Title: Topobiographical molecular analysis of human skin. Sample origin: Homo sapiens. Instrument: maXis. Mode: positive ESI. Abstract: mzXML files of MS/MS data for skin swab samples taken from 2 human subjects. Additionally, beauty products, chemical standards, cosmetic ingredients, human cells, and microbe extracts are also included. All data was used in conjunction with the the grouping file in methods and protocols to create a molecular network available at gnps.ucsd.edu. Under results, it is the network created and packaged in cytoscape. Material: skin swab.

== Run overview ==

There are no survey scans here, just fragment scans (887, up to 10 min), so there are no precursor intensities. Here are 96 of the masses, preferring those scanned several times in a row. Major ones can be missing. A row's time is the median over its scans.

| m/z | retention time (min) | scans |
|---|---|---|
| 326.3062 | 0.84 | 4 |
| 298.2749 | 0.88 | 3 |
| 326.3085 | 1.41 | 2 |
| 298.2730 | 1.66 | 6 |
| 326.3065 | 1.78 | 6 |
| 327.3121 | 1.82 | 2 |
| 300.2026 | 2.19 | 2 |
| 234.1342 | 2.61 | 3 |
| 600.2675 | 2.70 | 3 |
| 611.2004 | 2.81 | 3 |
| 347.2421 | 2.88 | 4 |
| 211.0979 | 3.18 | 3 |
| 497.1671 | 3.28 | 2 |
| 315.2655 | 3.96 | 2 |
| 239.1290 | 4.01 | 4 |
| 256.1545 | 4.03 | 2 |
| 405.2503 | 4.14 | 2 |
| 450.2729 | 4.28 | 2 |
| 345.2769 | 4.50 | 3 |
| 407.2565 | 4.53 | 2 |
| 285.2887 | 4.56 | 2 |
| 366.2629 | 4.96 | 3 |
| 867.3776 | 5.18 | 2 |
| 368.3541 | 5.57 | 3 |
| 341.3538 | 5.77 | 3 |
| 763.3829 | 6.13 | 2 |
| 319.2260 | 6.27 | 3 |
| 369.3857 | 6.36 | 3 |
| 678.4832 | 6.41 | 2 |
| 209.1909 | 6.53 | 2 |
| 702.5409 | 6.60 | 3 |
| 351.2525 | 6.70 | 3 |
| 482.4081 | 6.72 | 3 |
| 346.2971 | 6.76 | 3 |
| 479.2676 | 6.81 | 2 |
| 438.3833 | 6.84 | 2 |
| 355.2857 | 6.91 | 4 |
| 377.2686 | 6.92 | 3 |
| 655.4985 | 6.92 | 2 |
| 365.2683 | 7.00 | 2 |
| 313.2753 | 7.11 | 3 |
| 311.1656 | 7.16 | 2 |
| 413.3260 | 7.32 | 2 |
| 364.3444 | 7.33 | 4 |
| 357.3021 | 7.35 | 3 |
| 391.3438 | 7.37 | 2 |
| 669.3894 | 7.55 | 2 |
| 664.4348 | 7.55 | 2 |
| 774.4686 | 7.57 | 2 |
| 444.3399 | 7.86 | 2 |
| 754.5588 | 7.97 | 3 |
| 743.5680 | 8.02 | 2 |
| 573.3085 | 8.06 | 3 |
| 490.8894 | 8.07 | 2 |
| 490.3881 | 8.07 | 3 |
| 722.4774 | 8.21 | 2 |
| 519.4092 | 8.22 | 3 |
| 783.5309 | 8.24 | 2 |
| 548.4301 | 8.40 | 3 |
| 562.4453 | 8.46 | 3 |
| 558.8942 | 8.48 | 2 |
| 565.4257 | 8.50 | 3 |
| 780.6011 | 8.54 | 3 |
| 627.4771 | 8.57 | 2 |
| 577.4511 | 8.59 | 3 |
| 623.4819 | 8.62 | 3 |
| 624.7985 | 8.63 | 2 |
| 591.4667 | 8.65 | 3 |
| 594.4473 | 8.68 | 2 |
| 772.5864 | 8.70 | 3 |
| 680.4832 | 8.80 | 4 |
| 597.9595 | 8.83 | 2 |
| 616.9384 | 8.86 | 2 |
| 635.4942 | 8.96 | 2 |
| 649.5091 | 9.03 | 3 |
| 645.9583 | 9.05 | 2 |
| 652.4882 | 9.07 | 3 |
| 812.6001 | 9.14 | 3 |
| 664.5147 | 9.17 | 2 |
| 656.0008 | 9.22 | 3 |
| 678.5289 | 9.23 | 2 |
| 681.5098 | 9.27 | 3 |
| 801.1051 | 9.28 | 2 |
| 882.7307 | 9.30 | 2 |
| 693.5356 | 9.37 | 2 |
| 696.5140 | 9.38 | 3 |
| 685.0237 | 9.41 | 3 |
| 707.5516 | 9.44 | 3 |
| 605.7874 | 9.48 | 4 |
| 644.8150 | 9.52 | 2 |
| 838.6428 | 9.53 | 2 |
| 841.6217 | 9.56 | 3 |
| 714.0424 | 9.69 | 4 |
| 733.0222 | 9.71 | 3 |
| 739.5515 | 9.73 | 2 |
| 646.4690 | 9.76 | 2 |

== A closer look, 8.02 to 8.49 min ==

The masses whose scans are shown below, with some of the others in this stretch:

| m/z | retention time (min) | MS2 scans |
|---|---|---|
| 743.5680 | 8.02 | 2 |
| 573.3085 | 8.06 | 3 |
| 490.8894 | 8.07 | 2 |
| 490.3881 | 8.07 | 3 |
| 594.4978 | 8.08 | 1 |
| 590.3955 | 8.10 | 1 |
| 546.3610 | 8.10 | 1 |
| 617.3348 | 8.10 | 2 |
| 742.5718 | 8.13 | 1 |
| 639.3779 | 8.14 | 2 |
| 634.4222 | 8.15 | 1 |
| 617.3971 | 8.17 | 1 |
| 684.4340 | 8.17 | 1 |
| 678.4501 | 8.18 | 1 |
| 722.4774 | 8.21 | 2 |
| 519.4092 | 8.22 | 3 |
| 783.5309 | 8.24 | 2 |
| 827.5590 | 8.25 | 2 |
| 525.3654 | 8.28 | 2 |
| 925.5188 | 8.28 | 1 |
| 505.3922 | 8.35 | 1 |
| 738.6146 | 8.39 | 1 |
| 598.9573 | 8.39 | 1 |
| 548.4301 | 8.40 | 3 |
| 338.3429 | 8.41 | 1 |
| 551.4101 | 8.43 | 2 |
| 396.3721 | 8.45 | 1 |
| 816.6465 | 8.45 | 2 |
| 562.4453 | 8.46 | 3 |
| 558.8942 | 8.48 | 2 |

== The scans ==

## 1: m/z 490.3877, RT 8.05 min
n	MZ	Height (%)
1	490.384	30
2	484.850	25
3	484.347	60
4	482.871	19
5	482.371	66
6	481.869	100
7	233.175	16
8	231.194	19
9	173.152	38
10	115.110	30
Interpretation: Best ion formula, uncertain: C30H52NO4+. A better scan would help confirm this. Some main peaks are unassigned, so the spectrum may be mixed.

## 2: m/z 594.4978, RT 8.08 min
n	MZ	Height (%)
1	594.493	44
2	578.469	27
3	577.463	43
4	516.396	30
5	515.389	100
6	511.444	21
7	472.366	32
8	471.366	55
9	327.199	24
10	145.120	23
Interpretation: Best ion formula, uncertain: C32H68NO8+. A better scan would help confirm this.

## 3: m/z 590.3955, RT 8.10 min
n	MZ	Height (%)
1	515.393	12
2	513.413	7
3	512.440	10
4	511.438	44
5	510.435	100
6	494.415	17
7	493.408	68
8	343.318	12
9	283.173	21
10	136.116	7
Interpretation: Best ion formula, uncertain: C27H60NO10S+. A better scan would help confirm this.

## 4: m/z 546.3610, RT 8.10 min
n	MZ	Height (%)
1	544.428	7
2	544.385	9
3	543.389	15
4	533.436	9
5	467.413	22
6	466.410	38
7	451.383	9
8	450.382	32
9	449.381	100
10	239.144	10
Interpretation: Tentatively CCCCCCCCCCCCCCCOCCOCCOCCOCCOCCOS(=O)(=O)O or a related isomer (C25H52O9S, [M+NH4]+).

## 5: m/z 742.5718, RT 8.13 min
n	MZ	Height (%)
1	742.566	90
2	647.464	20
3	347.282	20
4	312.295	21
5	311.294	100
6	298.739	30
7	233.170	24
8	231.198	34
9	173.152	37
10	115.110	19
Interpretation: Best ion formula, uncertain: C38H80NO12+. A better scan would help confirm this. Confidence 0.84.
Fragment ions: 115.110 = C7H15O+; 173.152 = C10H21O2+; 311.294 = C20H39O2+; 647.464 = C35H67O10+; 742.566 = precursor

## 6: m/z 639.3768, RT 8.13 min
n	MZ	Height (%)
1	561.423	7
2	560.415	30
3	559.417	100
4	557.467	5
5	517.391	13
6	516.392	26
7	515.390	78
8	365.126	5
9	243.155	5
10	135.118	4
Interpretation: C29H60NaO11S+; most likely C29H60O11S as [M+Na]+. No structure assigned. Confidence 0.82.
Fragment ions: 365.126 = C13H26NaO8S+; 515.390 = C27H56NaO7+ (C2H4O4S lost); 559.417 = C29H60NaO8+ (SO3 lost)
Ranked candidates for C29H60O11S [M+Na]+: CCCCCCCCCCCCCCCOCCOCCOCCOCCOCCOCCOCCOS(=O)(=O)O (in silico) 0.20; other 0.80

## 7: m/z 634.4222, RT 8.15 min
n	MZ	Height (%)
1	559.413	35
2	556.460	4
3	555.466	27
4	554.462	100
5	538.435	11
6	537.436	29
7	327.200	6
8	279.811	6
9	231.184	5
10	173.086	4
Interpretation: Comes out with scan 6, and together they fit one molecule, C29H60O11S, as [M+Na]+ there and [M+NH4]+ here. So this ion is probably C29H64NO11S+.

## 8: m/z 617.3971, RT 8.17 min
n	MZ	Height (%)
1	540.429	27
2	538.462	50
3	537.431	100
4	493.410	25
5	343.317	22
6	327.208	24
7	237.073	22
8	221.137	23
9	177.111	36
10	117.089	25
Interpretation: Appears at about the same time as scan 6, and the two masses fit one molecule, C29H60O11S, as [M+Na]+ there and [M+H]+ here. The ion is then C29H61O11S+.

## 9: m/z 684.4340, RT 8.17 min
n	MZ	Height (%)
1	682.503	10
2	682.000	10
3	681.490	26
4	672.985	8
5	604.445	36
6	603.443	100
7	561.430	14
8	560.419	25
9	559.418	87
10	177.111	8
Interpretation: Best ion formula, uncertain: C36H62NO11+. Another ion of the same compound would help confirm this.

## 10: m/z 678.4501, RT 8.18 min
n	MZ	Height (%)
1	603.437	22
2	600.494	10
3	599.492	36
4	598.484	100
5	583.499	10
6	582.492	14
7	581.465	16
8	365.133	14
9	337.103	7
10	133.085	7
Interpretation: Best ion formula, uncertain: C31H68NO12S+. Another ion of the same compound would help confirm this.

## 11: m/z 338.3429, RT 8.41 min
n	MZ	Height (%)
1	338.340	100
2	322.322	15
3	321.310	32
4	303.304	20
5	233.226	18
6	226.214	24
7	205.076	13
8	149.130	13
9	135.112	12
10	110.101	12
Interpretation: Best ion formula, uncertain: C22H44NO+. A better scan would help confirm this.

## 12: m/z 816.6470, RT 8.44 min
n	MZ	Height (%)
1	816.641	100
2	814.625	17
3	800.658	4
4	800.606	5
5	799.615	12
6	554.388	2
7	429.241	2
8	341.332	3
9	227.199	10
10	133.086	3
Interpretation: Best ion formula, uncertain: C46H90NO10+. A better scan would help confirm this.

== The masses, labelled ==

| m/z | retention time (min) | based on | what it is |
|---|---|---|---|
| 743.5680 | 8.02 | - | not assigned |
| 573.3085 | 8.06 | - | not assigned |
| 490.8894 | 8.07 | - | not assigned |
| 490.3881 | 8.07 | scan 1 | tentatively C30H52NO4+ (the spectrum may be mixed) |
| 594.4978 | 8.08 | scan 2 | tentatively C32H68NO8+ |
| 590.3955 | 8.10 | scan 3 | tentatively C27H60NO10S+ |
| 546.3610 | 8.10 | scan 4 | tentatively CCCCCCCCCCCCCCCOCCOCCOCCOCCOCCOS(=O)(=O)O or an isomer, C25H52O9S [M+NH4]+, usually a lab contaminant |
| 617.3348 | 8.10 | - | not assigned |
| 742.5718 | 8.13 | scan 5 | tentatively C38H80NO12+ |
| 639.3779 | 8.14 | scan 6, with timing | probably [M+Na]+ of the molecule that gives 634.4222 (C29H60O11S) |
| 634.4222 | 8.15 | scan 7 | probably C29H60O11S [M+NH4]+ |
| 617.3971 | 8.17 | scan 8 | tentatively C29H61O11S+ |
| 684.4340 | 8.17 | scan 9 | tentatively C36H62NO11+ |
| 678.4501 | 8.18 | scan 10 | tentatively C31H68NO12S+ |
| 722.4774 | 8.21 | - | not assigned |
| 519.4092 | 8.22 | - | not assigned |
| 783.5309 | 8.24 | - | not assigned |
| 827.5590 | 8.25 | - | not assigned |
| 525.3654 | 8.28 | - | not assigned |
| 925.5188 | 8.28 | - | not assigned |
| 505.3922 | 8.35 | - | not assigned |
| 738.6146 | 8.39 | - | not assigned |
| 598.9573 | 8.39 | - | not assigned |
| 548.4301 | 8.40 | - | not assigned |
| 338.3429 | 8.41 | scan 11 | tentatively C22H44NO+ |
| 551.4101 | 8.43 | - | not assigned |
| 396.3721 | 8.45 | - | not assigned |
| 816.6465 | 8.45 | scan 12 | tentatively C46H90NO10+ |
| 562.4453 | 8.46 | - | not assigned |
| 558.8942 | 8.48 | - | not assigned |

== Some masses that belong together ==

- At 8.15 min, 2 masses probably come from one molecule, C29H60O11S: 634.4222 [M+NH4]+ and 639.3779 [M+Na]+.